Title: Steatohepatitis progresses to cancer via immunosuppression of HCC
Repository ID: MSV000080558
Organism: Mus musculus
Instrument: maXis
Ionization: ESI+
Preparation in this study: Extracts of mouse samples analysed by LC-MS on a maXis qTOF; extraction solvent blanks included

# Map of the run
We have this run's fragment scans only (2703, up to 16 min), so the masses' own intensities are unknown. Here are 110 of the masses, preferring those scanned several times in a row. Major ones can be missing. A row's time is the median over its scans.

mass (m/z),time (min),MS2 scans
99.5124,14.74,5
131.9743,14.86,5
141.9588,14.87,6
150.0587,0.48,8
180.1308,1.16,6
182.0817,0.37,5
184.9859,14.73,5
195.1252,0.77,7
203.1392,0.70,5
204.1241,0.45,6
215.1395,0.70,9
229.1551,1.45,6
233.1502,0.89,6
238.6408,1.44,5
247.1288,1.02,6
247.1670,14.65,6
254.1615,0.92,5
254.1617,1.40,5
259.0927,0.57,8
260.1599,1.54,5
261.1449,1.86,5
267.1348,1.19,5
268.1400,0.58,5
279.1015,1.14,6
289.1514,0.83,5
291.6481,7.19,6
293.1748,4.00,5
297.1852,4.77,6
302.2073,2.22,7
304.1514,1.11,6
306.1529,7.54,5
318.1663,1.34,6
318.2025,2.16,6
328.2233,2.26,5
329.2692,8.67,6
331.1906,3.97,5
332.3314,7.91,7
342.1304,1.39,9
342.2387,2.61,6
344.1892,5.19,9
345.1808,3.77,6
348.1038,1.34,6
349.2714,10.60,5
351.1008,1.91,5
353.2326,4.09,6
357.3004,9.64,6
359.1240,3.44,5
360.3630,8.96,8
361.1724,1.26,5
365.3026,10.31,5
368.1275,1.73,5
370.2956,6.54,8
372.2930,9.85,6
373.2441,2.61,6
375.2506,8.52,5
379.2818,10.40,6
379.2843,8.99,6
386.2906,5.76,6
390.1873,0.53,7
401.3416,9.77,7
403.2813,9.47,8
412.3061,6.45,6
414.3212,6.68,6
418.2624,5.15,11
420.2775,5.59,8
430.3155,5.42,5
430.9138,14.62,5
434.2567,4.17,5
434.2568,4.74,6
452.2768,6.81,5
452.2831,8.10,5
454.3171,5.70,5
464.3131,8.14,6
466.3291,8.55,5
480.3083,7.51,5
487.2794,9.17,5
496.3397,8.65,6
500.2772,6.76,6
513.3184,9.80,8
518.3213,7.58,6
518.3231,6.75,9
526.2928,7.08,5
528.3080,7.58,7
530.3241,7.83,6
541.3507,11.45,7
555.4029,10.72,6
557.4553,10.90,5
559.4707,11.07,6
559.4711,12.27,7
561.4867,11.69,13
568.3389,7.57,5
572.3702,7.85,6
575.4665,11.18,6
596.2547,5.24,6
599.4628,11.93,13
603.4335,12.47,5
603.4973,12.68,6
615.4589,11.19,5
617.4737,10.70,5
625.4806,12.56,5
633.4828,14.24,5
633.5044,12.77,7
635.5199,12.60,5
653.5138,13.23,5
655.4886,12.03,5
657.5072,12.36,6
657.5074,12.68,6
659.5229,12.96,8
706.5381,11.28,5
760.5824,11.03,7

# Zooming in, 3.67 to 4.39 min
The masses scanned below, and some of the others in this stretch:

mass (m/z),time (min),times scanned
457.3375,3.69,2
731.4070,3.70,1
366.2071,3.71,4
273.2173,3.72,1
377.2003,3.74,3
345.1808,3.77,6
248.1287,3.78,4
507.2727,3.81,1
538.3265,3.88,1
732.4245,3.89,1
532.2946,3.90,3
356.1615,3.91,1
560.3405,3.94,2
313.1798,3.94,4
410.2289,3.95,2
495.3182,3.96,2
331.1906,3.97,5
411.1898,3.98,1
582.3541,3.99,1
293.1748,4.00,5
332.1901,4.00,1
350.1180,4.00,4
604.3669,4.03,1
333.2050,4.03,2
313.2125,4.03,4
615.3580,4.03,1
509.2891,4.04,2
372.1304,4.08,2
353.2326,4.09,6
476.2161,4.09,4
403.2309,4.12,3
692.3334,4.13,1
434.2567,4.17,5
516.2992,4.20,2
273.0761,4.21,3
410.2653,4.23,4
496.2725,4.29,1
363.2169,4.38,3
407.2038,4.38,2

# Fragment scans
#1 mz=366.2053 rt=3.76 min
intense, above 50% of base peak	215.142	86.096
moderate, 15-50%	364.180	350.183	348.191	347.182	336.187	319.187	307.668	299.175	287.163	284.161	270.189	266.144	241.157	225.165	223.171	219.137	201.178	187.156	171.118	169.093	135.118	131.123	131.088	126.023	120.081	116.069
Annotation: Best ion formula, uncertain: C18H28N3O5+. The call may need more than this one scan.
Chance of each structure for C18H27N3O5 [M+H]+:
- Leu-Ser-Phe, CC(C)CC(N)C(=O)NC(CO)C(=O)NC(Cc1ccccc1)C(=O)O, p=0.20
- Ile-Ser-Phe, CCC(C)C(N)C(=O)NC(CO)C(=O)NC(Cc1ccccc1)C(=O)O, p=0.06
- something else, p=0.74
Assigned peaks:
- 348.191 = C18H26N3O4+ (loss of H2O)
- 241.157 = C17H21O+
- 225.165 = C17H21+
- 223.171 = C14H23O2+
- 219.137 = C14H19O2+
- 215.142 = C15H19O+
- 135.118 = C10H15+
- 120.081 = C8H10N+
- 86.096 = C5H12N+

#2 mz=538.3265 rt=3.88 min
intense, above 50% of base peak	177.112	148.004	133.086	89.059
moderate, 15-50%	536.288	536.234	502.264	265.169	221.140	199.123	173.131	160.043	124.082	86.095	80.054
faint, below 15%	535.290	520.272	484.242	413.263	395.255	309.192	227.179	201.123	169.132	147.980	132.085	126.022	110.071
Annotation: By mass alone: 89.059 C4H9O2+, 86.095 C5H12N+. Formula: undetermined. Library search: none.

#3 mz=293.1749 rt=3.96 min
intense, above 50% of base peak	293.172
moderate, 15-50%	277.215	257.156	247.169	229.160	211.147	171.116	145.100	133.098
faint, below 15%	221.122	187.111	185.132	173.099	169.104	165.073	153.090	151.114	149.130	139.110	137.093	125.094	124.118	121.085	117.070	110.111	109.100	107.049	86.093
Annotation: Ion formula C17H25O4+; adduct and structure open.
Assigned peaks:
- 293.172 = precursor
- 257.156 = C17H21O2+ (loss of 2 H2O)
- 247.169 = C16H23O2+ (loss of CH2O2)
- 229.160 = C16H21O+ (loss of CH2O2 + H2O)
- 211.147 = C16H19+
- 187.111 = C13H15O+
- 185.132 = C14H17+
- 171.116 = C13H15+
- 153.090 = C9H13O2+
- 145.100 = C11H13+
- 139.110 = C9H15O+
- 125.094 = C8H13O+
- 121.085 = C5H13O3+
- 117.070 = C9H9+
- 109.100 = C8H13+
- 107.049 = C7H7O+

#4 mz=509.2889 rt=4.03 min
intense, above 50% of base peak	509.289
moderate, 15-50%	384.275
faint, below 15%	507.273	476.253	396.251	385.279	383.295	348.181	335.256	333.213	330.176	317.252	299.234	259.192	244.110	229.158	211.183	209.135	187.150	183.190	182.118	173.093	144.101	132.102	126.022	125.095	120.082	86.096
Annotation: Likely formula C23H44N2O8S ([M+H]+, ion C23H45N2O8S+).
Chance of each structure for C23H44N2O8S [M+H]+:
- C[N+](C)(C)CC(CC(=O)[O-])OC(=O)CCCCCCCCCCCCC(=O)NCCS(=O)(=O)O (in silico), p=0.21
- something else, p=0.79
Assigned peaks:
- 509.289 = precursor
- 384.275 = C21H38NO5+
- 348.181 = C16H30NO5S+
- 330.176 = C16H28NO4S+
- 317.252 = C18H37O2S+
- 259.192 = C14H27O4+
- 229.158 = C16H21O+
- 209.135 = C13H21S+
- 182.118 = C10H16NO2+
- 173.093 = C7H13N2O3+
- 144.101 = C7H14NO2+
- 132.102 = C6H14NO2+
- 126.022 = C2H8NO3S+
- 125.095 = C8H13O+
- 120.082 = C8H10N+
- 86.096 = C5H12N+

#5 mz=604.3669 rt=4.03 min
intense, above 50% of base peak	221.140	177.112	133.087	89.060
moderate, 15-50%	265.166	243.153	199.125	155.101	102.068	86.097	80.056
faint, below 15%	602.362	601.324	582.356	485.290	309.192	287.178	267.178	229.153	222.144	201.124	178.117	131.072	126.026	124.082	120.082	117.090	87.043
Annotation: By mass alone: 89.060 C4H9O2+, 87.043 C4H7O2+, 86.097 C5H12N+. Formula: undetermined. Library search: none.

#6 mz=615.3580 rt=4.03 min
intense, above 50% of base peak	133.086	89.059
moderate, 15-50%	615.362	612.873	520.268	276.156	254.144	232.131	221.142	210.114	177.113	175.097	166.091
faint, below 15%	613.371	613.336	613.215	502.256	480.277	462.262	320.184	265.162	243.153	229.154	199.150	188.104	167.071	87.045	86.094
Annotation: By mass alone: 89.059 C4H9O2+, 87.045 C4H7O2+. Formula: undetermined. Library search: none.

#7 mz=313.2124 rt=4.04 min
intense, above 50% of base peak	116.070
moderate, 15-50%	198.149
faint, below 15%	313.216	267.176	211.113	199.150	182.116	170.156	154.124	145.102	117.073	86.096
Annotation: Likely formula C16H28N2O4 ([M+H]+, ion C16H29N2O4+). Class: Carboxylic acids and derivatives.
Assigned peaks:
- 198.149 = C11H20NO2+
- 182.116 = C10H16NO2+
- 145.102 = C11H13+
- 116.070 = C5H10NO2+
- 86.096 = C5H12N+

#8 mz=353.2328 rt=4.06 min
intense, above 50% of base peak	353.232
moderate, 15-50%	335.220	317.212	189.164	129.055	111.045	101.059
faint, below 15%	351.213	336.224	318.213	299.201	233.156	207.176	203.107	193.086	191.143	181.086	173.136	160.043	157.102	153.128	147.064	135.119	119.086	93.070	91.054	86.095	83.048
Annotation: Formula only (level 4): ion C20H33O5+; adduct uncertain.
Assigned peaks:
- 353.232 = precursor
- 335.220 = C20H31O4+ (loss of H2O)
- 317.212 = C20H29O3+ (loss of 2 H2O)
- 299.201 = C20H27O2+ (loss of 3 H2O)
- 233.156 = C15H21O2+
- 207.176 = C14H23O+
- 193.086 = C11H13O3+
- 191.143 = C13H19O+
- 189.164 = C14H21+
- 181.086 = C10H13O3+
- 157.102 = C12H13+
- 153.128 = C10H17O+
- 147.064 = C6H11O4+
- 129.055 = C6H9O3+
- 119.086 = C9H11+
- 111.045 = C6H7O2+
- 101.059 = C5H9O2+
- 93.070 = C7H9+
- 91.054 = C7H7+
- 83.048 = C5H7O+

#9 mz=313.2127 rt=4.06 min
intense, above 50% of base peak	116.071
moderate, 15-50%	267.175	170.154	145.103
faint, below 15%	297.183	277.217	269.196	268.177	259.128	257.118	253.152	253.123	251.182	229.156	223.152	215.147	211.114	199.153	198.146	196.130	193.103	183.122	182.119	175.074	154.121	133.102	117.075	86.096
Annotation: Likely formula C16H28N2O4 ([M+H]+, ion C16H29N2O4+). Class: Carboxylic acids and derivatives.
Assigned peaks:
- 297.183 = C15H25N2O4+ (loss of CH4)
- 229.156 = C11H21N2O3+ (loss of C5H8O)
- 182.119 = C10H16NO2+
- 170.154 = C10H20NO+
- 154.121 = C9H16NO+
- 133.102 = C10H13+
- 116.071 = C5H10NO2+
- 86.096 = C5H12N+

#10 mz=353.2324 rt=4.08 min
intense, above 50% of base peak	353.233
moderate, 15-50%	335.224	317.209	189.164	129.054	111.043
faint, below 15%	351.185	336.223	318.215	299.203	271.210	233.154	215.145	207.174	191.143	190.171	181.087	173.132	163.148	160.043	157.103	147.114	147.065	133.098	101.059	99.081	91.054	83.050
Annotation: Ion formula C20H33O5+; adduct and structure open.
Assigned peaks:
- 353.233 = precursor
- 335.224 = C20H31O4+ (loss of H2O)
- 317.209 = C20H29O3+ (loss of 2 H2O)
- 299.203 = C20H27O2+ (loss of 3 H2O)
- 233.154 = C15H21O2+
- 207.174 = C14H23O+
- 191.143 = C13H19O+
- 189.164 = C14H21+
- 181.087 = C10H13O3+
- 173.132 = C13H17+
- 163.148 = C12H19+
- 147.065 = C6H11O4+
- 129.054 = C6H9O3+
- 111.043 = C6H7O2+
- 101.059 = C5H9O2+
- 99.081 = C6H11O+
- 91.054 = C7H7+
- 83.050 = C5H7O+

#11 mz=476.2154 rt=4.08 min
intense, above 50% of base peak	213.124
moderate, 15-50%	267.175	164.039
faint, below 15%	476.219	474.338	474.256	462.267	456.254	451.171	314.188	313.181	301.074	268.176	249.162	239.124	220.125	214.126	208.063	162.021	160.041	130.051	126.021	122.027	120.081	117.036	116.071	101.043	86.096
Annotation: By mass alone: 120.081 C8H10N+, 116.071 C5H10NO2+, 86.096 C5H12N+. Formula: undetermined. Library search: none.

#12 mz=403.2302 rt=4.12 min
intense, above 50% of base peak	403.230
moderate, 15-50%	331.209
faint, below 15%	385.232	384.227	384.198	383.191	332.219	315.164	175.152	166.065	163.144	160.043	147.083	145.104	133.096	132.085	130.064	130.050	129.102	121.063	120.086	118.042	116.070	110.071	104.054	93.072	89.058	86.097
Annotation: By mass alone: 133.096 C5H13N2O2+, 116.070 C5H10NO2+, 86.097 C5H12N+. Formula: undetermined. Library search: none.

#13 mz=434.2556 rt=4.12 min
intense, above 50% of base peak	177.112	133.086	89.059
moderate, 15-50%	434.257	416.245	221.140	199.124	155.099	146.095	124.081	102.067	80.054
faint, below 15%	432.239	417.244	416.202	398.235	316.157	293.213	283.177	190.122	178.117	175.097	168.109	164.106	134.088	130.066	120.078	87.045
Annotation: Neutral losses: H2O to 416.245, 2 H2O to 398.235. By mass alone: 130.066 C9H8N+, 89.059 C4H9O2+, 87.045 C4H7O2+. Formula: undetermined. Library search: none.

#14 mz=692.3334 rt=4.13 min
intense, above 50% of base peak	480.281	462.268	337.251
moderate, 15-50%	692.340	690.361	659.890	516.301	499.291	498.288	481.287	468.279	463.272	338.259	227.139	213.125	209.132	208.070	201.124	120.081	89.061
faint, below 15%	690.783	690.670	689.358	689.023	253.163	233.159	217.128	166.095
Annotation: Likely formula C32H53NO13S ([M+H]+, ion C32H54NO13S+). Class: Steroids and steroid derivatives.
Chance of each structure for C32H53NO13S [M+H]+:
- CC(CCC(=O)NCCS(=O)(=O)O)C1CCC2C3C(O)CC4CC(OC5OC(C(=O)O)C(O)C(O)C5O)CCC4(C)C3CC(O)C12C (in silico), p=0.13
- something else, p=0.87
Assigned peaks:
- 337.251 = C24H33O+
- 233.159 = C12H25O2S+
- 209.132 = C16H17+
- 120.081 = C8H10N+

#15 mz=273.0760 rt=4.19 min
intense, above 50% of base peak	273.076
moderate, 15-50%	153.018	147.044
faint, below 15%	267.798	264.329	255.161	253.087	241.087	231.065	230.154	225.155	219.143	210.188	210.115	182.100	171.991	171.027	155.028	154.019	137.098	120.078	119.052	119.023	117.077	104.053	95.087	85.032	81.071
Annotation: Ion formula C15H13O5+; adduct and structure open.

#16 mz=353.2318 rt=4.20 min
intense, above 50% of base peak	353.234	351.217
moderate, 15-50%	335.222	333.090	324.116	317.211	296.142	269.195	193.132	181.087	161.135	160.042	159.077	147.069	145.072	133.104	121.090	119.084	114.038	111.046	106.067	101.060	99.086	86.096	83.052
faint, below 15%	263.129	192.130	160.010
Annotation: Neutral losses: H2O to 335.222, 2 H2O to 317.211. By mass alone: 86.096 C5H12N+. Formula: undetermined. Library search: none.

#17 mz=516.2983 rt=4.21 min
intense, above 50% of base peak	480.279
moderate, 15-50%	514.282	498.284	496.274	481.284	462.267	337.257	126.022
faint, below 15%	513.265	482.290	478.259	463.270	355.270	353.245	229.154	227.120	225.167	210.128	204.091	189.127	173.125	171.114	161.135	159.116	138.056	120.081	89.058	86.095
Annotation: Likely taurohyocholic acid, CC(CCC(=O)NCCS(=O)(=O)O)C1CCC2C3C(O)C(O)C4CC(O)CCC4(C)C3CCC12C or a close isomer (C26H45NO7S, [M+H]+).
Chance of each structure for C26H45NO7S [M+H]+:
- taurohyocholic acid, CC(CCC(=O)NCCS(=O)(=O)O)C1CCC2C3C(O)C(O)C4CC(O)CCC4(C)C3CCC12C, p=0.23
- CC(CCC(=O)NCCS(=O)(=O)O)C1CCC2C3CC(O)C4CC(O)CCC4(C)C3CC(O)C12C, p=0.05
- CC(CCC(=O)NCCS(=O)(=O)O)C1CCC2C3(O)CCC4CC(O)CCC4(C)C3CC(O)C12C, p=0.03
- something else, p=0.69
Assigned peaks:
- 498.284 = C26H44NO6S+ (loss of H2O)
- 480.279 = C26H42NO5S+ (loss of 2 H2O)
- 462.267 = C26H40NO4S+ (loss of 3 H2O)
- 353.245 = C24H33O2+
- 225.167 = C14H25S+
- 210.128 = C15H16N+
- 189.127 = C13H17O+
- 161.135 = C9H21S+
- 159.116 = C12H15+
- 138.056 = C7H8NO2+
- 126.022 = C2H8NO3S+
- 120.081 = C8H10N+
- 86.095 = C5H12N+

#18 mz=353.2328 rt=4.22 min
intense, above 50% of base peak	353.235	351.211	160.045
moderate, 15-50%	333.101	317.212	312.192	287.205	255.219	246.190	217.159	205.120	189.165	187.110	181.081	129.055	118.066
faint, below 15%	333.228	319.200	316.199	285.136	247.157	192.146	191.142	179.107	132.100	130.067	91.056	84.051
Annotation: Neutral losses: HF to 333.228, 2 H2O to 317.212. Formula: undetermined. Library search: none.

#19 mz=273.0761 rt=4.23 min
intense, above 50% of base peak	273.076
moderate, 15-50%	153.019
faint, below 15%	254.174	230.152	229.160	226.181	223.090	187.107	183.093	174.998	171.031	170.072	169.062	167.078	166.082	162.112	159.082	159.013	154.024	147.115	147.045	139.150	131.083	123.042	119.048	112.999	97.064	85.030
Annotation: Tentatively naringenin, O=C1CC(c2ccc(O)cc2)Oc2cc(O)cc(O)c21 or a related isomer (C15H12O5, [M+H]+).
Chance of each structure for C15H12O5 [M+H]+:
- naringenin, O=C1CC(c2ccc(O)cc2)Oc2cc(O)cc(O)c21, p=0.10
- 5,7,3'-Trihydroxyflavanone, O=C1CC(c2cccc(O)c2)Oc2cc(O)cc(O)c21, p=0.07
- Naringenin chalcone, O=C(C=Cc1ccc(O)cc1)c1c(O)cc(O)cc1O, p=0.05
- something else, p=0.78
Assigned peaks:
- 273.076 = precursor
- 159.082 = C11H11O+
- 153.019 = C7H5O4+
- 147.045 = C9H7O2+
- 119.048 = C8H7O+

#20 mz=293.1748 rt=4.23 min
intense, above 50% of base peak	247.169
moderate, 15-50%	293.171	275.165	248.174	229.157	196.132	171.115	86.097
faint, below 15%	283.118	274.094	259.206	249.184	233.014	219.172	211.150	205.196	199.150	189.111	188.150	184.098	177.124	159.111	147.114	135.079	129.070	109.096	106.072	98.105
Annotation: Neutral losses: H2O to 275.165, CO2 to 249.184, CH2O2 to 247.169, CH2O2 + H2O to 229.157. By mass alone: 129.070 C10H9+, 86.097 C5H12N+. Formula: undetermined. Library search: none.

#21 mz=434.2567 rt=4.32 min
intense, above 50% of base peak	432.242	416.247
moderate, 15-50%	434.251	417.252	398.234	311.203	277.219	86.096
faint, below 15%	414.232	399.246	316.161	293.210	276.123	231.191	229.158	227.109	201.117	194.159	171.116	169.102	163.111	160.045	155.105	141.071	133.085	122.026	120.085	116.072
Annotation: Neutral losses: H2O to 416.247, 2 H2O to 398.234. Tentative formulas, best first: C21H40NO6S+, score 0.58. If right, neutral C21H39NO6S, [M+H]+. Under C21H40NO6S+: peaks explained: 416.247 C21H38NO5S+, 398.234 C21H36NO4S+, 311.203 C18H31O2S+, 293.210 C18H29O3+, 277.219 C15H33O2S+, 229.158 C16H21O+, 227.109 C12H19O2S+, 171.116 C13H15+, 169.102 C13H13+, 163.111 C11H15O+, 155.105 C9H15O2+, 141.071 C11H9+, 122.026 C3H8NO2S+, 120.085 C5H14NS+, 116.072 C5H10NO2+, 86.096 C5H12N+. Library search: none.

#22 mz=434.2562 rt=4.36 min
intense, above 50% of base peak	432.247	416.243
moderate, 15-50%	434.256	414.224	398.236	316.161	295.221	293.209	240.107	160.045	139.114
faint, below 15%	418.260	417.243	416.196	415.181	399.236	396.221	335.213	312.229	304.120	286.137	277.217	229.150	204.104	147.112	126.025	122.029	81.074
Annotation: Neutral losses: H2O to 416.243, 2 H2O to 398.236. Formula: undetermined. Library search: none.

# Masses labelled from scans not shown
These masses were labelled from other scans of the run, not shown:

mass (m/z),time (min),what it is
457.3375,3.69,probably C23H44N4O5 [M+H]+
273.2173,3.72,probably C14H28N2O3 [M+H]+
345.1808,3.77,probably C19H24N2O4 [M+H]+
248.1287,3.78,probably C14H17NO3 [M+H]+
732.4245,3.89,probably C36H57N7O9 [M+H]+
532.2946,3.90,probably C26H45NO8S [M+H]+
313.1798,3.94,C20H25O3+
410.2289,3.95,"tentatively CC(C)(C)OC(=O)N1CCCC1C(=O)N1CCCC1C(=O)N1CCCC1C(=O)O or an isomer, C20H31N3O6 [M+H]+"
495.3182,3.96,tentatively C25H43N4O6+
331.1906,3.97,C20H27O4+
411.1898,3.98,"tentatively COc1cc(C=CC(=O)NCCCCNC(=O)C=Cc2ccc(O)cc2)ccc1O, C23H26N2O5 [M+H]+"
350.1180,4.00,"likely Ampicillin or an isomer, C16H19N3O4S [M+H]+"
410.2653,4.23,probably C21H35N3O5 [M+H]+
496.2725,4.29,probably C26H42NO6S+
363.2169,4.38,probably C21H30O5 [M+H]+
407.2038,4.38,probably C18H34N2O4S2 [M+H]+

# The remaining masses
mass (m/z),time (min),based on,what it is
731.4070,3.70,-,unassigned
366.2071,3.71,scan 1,tentatively C18H28N3O5+
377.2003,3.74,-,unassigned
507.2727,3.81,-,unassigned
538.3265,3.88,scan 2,unassigned
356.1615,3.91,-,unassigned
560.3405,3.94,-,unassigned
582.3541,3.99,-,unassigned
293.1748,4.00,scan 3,C17H25O4+
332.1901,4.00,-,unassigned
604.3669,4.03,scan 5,unassigned
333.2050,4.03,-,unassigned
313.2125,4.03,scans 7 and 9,probably C16H28N2O4 [M+H]+
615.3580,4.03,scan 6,unassigned
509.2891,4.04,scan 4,probably C23H44N2O8S [M+H]+
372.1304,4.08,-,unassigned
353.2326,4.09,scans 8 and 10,C20H33O5+
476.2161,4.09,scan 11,unassigned
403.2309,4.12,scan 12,unassigned
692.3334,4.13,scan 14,probably C32H53NO13S [M+H]+
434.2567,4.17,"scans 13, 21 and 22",unassigned
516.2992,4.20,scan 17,"likely taurohyocholic acid or an isomer, C26H45NO7S [M+H]+"
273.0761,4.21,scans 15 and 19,"tentatively naringenin or an isomer, C15H12O5 [M+H]+"